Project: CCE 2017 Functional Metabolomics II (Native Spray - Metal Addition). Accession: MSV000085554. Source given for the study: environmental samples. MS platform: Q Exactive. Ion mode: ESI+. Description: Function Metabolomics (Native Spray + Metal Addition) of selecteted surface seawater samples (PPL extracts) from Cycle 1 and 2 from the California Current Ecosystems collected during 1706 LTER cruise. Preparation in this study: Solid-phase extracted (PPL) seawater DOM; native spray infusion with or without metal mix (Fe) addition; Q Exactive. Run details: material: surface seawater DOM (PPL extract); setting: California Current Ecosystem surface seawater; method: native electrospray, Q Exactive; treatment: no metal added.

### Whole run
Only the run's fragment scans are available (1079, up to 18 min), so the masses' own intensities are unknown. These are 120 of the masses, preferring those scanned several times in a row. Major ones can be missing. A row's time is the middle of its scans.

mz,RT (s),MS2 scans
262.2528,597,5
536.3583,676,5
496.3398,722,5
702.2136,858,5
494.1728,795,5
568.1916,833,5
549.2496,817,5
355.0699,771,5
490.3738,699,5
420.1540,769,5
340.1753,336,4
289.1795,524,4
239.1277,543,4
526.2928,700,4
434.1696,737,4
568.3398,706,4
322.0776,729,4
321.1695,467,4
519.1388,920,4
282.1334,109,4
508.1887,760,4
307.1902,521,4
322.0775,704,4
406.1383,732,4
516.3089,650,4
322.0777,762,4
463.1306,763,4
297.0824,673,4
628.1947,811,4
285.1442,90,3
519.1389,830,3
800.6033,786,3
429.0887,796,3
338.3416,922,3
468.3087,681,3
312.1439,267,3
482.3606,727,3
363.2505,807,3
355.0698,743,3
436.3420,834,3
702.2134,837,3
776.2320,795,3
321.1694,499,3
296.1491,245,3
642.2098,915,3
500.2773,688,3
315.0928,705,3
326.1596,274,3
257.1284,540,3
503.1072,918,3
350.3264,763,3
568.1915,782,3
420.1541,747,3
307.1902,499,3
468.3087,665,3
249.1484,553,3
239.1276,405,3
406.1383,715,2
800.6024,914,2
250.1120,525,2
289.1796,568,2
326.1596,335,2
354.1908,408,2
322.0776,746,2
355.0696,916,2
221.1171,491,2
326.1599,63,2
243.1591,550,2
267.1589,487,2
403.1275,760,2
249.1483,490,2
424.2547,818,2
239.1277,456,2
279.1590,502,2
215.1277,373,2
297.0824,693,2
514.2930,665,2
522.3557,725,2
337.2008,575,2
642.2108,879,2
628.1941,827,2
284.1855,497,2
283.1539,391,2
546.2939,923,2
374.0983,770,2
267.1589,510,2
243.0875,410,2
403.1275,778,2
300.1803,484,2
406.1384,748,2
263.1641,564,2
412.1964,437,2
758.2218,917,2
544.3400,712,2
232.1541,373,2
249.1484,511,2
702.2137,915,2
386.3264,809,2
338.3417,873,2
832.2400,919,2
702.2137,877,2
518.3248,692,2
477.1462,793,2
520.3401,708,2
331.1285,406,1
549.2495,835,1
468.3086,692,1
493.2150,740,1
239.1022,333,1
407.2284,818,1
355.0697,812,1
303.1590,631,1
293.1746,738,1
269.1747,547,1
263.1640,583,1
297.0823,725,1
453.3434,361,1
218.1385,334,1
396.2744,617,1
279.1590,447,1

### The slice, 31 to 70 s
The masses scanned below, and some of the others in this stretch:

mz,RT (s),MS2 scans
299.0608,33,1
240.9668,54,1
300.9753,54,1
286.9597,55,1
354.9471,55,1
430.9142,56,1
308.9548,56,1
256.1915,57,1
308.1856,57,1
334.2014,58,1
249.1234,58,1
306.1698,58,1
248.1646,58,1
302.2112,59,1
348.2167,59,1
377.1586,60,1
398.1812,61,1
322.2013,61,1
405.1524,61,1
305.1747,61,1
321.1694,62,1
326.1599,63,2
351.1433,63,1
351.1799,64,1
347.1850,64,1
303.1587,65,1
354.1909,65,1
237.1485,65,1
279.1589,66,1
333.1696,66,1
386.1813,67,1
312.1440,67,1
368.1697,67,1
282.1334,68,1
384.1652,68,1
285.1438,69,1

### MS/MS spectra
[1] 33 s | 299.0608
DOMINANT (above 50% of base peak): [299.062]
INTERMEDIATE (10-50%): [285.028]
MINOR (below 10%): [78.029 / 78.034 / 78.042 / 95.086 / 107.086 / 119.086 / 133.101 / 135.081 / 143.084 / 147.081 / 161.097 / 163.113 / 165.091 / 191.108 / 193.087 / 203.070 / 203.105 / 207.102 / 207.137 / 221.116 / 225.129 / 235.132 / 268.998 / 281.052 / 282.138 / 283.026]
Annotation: Losses from the precursor: H2O to 281.052. Low-mass fragments fit 119.086 C9H11+, 107.086 C8H11+, 95.086 C7H11+, 78.034 C5H4N+. Formula: undetermined. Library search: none.

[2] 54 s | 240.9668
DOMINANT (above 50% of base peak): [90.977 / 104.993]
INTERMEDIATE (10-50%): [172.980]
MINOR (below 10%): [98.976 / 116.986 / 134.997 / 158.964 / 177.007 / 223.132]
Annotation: Probably not a sample metabolite as such: salt cluster ion, C4H5O6Na4+. Estimated probability 0.97.

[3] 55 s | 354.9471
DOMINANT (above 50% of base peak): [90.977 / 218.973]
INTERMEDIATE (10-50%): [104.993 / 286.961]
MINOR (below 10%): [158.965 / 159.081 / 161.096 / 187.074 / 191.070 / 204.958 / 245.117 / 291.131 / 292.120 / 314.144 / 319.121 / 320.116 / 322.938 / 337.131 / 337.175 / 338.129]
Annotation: Reads as inorganic or metal-containing ion. Estimated probability 0.80.

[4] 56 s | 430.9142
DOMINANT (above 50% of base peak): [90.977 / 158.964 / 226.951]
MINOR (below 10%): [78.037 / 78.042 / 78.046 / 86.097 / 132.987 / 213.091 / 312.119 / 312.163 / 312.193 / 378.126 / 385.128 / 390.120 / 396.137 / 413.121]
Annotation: Reads as salt cluster ion. Estimated probability 0.84.

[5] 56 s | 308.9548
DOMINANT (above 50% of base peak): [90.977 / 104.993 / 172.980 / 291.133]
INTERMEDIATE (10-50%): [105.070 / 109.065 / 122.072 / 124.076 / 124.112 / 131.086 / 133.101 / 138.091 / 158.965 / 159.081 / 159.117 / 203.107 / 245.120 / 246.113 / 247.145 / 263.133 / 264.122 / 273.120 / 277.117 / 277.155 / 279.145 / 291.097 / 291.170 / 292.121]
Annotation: Reads as inorganic or metal-containing ion. This scan alone may not settle the call. Estimated probability 0.78.

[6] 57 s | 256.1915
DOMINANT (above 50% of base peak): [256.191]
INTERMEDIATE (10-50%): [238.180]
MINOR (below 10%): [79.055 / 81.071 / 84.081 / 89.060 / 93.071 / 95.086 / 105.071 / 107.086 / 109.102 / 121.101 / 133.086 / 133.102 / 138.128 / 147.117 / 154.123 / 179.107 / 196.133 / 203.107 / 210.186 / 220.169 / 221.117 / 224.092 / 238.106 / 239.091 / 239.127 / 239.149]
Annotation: Ion formula C14H26NO3+; adduct and structure open. Estimated probability 0.96.
Assigned peaks:
81.071 C6H9+
84.081 C5H10N+
93.071 C7H9+
95.086 C7H11+
107.086 C8H11+
121.101 C9H13+
154.123 C9H16NO+
179.107 C11H15O2+
220.169 C14H22NO+
238.180 C14H24NO2+
256.191 C14H26NO3+ (precursor)

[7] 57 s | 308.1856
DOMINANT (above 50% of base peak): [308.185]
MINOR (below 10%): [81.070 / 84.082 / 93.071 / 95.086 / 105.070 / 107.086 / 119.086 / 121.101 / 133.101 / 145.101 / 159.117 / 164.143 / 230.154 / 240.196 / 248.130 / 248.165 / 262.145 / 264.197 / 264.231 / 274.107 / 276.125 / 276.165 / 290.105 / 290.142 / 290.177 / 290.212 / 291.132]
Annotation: Ion formula C17H26NO4+; adduct and structure open. Estimated probability 0.96.
Assigned peaks:
81.070 C6H9+
84.082 C5H10N+
93.071 C7H9+
95.086 C7H11+
105.070 C8H9+
107.086 C8H11+
119.086 C9H11+
121.101 C9H13+
133.101 C10H13+
145.101 C11H13+
159.117 C12H15+
164.143 C11H18N+
230.154 C15H20NO+
248.130 C14H18NO3+
248.165 C15H22NO2+
262.145 C15H20NO3+
264.197 C16H26NO2+
290.177 C17H24NO3+
308.185 C17H26NO4+ (precursor)

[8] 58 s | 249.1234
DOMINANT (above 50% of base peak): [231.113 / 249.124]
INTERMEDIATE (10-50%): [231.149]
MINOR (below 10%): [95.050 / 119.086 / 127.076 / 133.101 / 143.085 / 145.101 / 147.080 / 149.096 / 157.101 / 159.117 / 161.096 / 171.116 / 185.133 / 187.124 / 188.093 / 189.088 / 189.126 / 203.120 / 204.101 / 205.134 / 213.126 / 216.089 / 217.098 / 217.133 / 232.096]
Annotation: Ion formula C13H17N2O3+; adduct and structure open. Estimated probability 1.00.
Assigned peaks:
217.098 C12H13N2O2+
231.113 C13H15N2O2+
249.124 C13H17N2O3+ (precursor)
Candidates for C13H16N2O3 [M+H]+, with the chance of each:
CC1=C(N2CC2)C(=O)C(CCO)=C(N2CC2)C1=O, p=7%
Cc1c(CO)c2c(n1C)C(=O)C=C(N(C)C)C2=O, p=7%
other, p=86%

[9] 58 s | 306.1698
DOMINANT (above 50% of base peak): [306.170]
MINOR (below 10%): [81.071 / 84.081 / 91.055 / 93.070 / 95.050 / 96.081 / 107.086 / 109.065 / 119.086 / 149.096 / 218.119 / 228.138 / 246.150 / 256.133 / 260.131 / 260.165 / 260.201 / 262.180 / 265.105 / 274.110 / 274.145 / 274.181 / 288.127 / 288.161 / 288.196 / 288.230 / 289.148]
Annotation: Ion formula C17H24NO4+; adduct and structure open. Estimated probability 1.00.
Assigned peaks:
81.071 C6H9+
84.081 C5H10N+
91.055 C7H7+
93.070 C7H9+
95.050 C6H7O+
96.081 C6H10N+
107.086 C8H11+
109.065 C7H9O+
119.086 C9H11+
149.096 C10H13O+
218.119 C13H16NO2+
246.150 C15H20NO2+
256.133 C16H18NO2+
260.165 C16H22NO2+
274.145 C16H20NO3+
288.161 C17H22NO3+
306.170 C17H24NO4+ (precursor)

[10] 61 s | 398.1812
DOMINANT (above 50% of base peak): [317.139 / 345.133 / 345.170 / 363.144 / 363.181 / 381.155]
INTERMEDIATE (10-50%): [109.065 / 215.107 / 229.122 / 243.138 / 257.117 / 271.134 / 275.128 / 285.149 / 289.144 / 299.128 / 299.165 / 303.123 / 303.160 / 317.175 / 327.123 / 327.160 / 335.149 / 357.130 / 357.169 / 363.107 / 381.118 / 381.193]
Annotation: Ion C19H28NO8+, likely [M+NH4]+ of C19H24O8; structure open. Estimated probability 0.95.
Assigned peaks:
109.065 C7H9O+
215.107 C14H15O2+
243.138 C16H19O2+
271.134 C17H19O3+
275.128 C16H19O4+
285.149 C18H21O3+
289.144 C17H21O4+
299.128 C18H19O4+
303.123 C17H19O5+
303.160 C18H23O4+
317.139 C18H21O5+
327.123 C19H19O5+
335.149 C18H23O6+
345.133 C19H21O6+
363.144 C19H23O7+
381.155 C19H25O8+

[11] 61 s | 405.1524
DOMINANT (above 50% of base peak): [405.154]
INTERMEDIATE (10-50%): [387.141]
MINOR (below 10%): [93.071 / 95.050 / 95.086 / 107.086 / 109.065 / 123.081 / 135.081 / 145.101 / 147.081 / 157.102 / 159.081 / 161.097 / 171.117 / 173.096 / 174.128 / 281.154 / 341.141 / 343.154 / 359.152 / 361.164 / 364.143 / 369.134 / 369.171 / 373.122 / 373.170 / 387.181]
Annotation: Best ion formula, uncertain: C19H26NaO8+. Estimated probability 0.89.
Assigned peaks:
93.071 C7H9+
95.050 C6H7O+
95.086 C7H11+
107.086 C8H11+
109.065 C7H9O+
123.081 C8H11O+
135.081 C9H11O+
145.101 C11H13+
147.081 C10H11O+
157.102 C12H13+
159.081 C11H11O+
161.097 C11H13O+
171.117 C13H15+
173.096 C12H13O+
343.154 C18H24NaO5+
361.164 C18H26NaO6+
405.154 C19H26NaO8+ (precursor)

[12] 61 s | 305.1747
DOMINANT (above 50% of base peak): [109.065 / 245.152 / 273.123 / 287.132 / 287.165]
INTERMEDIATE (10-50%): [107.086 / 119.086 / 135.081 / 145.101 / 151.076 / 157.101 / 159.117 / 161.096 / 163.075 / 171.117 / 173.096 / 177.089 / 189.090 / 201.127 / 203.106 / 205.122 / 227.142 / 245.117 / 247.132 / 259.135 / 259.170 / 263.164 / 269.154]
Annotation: Ion formula C18H25O4+; adduct and structure open. Estimated probability 1.00.
Assigned peaks:
107.086 C8H11+
109.065 C7H9O+
119.086 C9H11+
135.081 C9H11O+
145.101 C11H13+
151.076 C9H11O2+
157.101 C12H13+
159.117 C12H15+
161.096 C11H13O+
163.075 C10H11O2+
171.117 C13H15+
173.096 C12H13O+
201.127 C14H17O+
245.117 C15H17O3+
259.170 C17H23O2+
269.154 C18H21O2+
287.165 C18H23O3+

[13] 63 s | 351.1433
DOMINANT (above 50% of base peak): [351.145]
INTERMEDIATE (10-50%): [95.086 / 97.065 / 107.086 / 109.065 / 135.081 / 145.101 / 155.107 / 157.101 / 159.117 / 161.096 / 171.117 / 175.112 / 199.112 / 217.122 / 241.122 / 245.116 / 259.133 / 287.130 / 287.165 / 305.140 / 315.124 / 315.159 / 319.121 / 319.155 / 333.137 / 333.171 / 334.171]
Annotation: Best ion formula, uncertain: C18H23O7+. Estimated probability 0.53.
Assigned peaks:
95.086 C7H11+
97.065 C6H9O+
107.086 C8H11+
109.065 C7H9O+
135.081 C9H11O+
145.101 C11H13+
155.107 C9H15O2+
157.101 C12H13+
159.117 C12H15+
161.096 C11H13O+
171.117 C13H15+
175.112 C12H15O+
199.112 C14H15O+
259.133 C16H19O3+
287.130 C17H19O4+
305.140 C17H21O5+
315.124 C18H19O5+
351.145 C18H23O7+ (precursor)

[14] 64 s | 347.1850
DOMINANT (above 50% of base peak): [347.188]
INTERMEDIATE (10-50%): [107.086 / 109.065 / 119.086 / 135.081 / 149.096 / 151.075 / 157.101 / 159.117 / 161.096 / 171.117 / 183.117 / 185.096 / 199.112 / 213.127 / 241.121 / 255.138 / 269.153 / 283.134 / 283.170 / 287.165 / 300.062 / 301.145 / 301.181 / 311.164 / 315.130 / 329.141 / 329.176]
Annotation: Ion formula C20H27O5+; adduct and structure open. Estimated probability 0.99.
Assigned peaks:
107.086 C8H11+
109.065 C7H9O+
119.086 C9H11+
135.081 C9H11O+
149.096 C10H13O+
151.075 C9H11O2+
157.101 C12H13+
159.117 C12H15+
161.096 C11H13O+
171.117 C13H15+
183.117 C14H15+
185.096 C13H13O+
199.112 C14H15O+
213.127 C15H17O+
255.138 C17H19O2+
283.134 C18H19O3+
283.170 C19H23O2+
287.165 C18H23O3+
301.145 C18H21O4+
301.181 C19H25O3+
311.164 C20H23O3+
329.176 C20H25O4+
347.188 C20H27O5+ (precursor)

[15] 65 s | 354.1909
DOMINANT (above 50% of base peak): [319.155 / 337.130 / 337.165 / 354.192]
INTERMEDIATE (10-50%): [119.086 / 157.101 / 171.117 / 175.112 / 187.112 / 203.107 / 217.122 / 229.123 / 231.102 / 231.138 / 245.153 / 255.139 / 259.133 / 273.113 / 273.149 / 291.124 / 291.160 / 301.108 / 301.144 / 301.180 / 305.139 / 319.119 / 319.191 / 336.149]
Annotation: Ion C18H28NO6+, likely [M+NH4]+ of C18H24O6; structure open. Estimated probability 0.96.
Assigned peaks:
119.086 C9H11+
157.101 C12H13+
171.117 C13H15+
175.112 C12H15O+
187.112 C13H15O+
203.107 C13H15O2+
217.122 C14H17O2+
229.123 C15H17O2+
231.138 C15H19O2+
255.139 C17H19O2+
259.133 C16H19O3+
273.113 C16H17O4+
273.149 C17H21O3+
291.124 C16H19O5+
291.160 C17H23O4+
301.144 C18H21O4+
305.139 C17H21O5+
319.155 C18H23O5+
337.165 C18H25O6+
354.192 C18H28NO6+ (precursor)

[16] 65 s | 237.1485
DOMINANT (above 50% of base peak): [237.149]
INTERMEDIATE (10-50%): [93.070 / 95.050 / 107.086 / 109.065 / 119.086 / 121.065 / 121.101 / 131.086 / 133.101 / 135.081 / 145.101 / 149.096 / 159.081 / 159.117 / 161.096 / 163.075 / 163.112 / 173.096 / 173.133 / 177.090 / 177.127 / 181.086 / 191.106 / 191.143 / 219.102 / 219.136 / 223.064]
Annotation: Ion C14H21O3+, likely [M+H]+ of C14H20O3; structure open. Estimated probability 0.87.
Assigned peaks:
93.070 C7H9+
95.050 C6H7O+
107.086 C8H11+
109.065 C7H9O+
119.086 C9H11+
121.065 C8H9O+
121.101 C9H13+
131.086 C10H11+
133.101 C10H13+
135.081 C9H11O+
145.101 C11H13+
149.096 C10H13O+
159.081 C11H11O+
159.117 C12H15+
161.096 C11H13O+
163.075 C10H11O2+
163.112 C11H15O+
173.096 C12H13O+
173.133 C13H17+
177.127 C12H17O+
181.086 C10H13O3+
191.143 C13H19O+
237.149 C14H21O3+ (precursor)

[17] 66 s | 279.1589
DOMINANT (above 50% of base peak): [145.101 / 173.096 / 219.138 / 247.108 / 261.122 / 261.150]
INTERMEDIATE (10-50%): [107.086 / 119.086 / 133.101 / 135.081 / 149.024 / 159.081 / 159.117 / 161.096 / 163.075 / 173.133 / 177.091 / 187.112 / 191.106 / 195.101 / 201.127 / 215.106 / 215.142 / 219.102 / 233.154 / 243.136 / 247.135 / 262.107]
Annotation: Ion formula C16H23O4+; adduct and structure open. Estimated probability 1.00.
Assigned peaks:
107.086 C8H11+
119.086 C9H11+
133.101 C10H13+
135.081 C9H11O+
145.101 C11H13+
149.024 C8H5O3+
159.081 C11H11O+
159.117 C12H15+
161.096 C11H13O+
163.075 C10H11O2+
173.096 C12H13O+
173.133 C13H17+
177.091 C11H13O2+
187.112 C13H15O+
191.106 C12H15O2+
201.127 C14H17O+
219.102 C13H15O3+
219.138 C14H19O2+
233.154 C15H21O2+
247.135 C15H19O3+
261.150 C16H21O3+

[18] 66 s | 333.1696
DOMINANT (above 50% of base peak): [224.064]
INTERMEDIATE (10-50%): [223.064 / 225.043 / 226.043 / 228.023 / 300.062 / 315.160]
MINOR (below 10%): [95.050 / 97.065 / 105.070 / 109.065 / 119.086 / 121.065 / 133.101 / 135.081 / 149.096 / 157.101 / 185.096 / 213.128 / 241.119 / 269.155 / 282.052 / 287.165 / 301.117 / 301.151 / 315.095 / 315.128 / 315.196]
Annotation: Best ion formula, uncertain: C19H25O5+. Much of the strong signal is not assigned to this ion.

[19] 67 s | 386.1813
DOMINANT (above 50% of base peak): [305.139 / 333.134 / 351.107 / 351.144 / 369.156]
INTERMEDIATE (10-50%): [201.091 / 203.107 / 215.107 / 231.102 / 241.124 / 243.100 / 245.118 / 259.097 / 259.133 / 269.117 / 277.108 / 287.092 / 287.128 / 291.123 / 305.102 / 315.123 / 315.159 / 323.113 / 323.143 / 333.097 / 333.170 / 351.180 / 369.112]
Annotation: Ion C18H28NO8+, likely [M+NH4]+ of C18H24O8; structure open. Estimated probability 0.95.
Assigned peaks:
201.091 C13H13O2+
203.107 C13H15O2+
241.124 C16H17O2+
245.118 C15H17O3+
259.097 C15H15O4+
259.133 C16H19O3+
277.108 C15H17O5+
287.092 C16H15O5+
287.128 C17H19O4+
291.123 C16H19O5+
305.102 C16H17O6+
305.139 C17H21O5+
315.123 C18H19O5+
323.113 C16H19O7+
333.134 C18H21O6+
351.144 C18H23O7+
369.156 C18H25O8+

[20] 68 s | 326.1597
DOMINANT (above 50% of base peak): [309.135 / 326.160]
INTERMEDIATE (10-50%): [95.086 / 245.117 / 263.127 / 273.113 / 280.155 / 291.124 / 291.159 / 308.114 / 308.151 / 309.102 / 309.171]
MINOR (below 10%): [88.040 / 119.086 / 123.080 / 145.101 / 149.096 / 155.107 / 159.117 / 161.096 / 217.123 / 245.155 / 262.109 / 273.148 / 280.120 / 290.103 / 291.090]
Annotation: Ion formula C16H24NO6+; adduct and structure open. Estimated probability 1.00.
Assigned peaks:
88.040 C3H6NO2+
95.086 C7H11+
119.086 C9H11+
123.080 C8H11O+
145.101 C11H13+
149.096 C10H13O+
155.107 C9H15O2+
159.117 C12H15+
161.096 C11H13O+
217.123 C14H17O2+
245.117 C15H17O3+
262.109 C14H16NO4+
273.113 C16H17O4+
280.155 C15H22NO4+
291.124 C16H19O5+
308.151 C16H22NO5+
309.135 C16H21O6+
326.160 C16H24NO6+ (precursor)

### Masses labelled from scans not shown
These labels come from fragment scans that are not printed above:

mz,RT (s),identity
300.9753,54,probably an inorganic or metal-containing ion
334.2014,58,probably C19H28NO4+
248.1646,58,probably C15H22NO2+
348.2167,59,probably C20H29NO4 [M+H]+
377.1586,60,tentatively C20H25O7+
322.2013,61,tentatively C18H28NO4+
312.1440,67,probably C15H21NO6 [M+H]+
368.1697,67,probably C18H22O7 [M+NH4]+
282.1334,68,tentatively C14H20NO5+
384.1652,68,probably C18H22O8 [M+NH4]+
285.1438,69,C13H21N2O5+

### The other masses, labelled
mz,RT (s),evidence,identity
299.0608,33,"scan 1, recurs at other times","unlabelled (perhaps background, or a peak's tail)"
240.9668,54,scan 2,probably a salt cluster ion
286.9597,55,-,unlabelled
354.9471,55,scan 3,probably an inorganic or metal-containing ion
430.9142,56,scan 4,probably a salt cluster ion
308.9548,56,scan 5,probably an inorganic or metal-containing ion
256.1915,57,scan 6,C14H26NO3+
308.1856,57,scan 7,C17H26NO4+
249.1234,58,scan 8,C13H17N2O3+
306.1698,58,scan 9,C17H24NO4+
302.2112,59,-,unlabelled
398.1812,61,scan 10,probably C19H24O8 [M+NH4]+
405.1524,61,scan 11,tentatively C19H26NaO8+
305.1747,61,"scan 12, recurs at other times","C18H25O4+ (perhaps background, or a peak's tail)"
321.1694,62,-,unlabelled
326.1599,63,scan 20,C16H24NO6+
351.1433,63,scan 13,tentatively C18H23O7+
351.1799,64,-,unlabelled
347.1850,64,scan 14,C20H27O5+
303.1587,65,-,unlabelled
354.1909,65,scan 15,probably C18H24O6 [M+NH4]+
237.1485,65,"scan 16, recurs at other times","probably C14H20O3 [M+H]+ (perhaps background, or a peak's tail)"
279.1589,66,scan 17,C16H23O4+
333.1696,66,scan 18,tentatively C19H25O5+ (the spectrum may be mixed)
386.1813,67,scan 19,probably C18H24O8 [M+NH4]+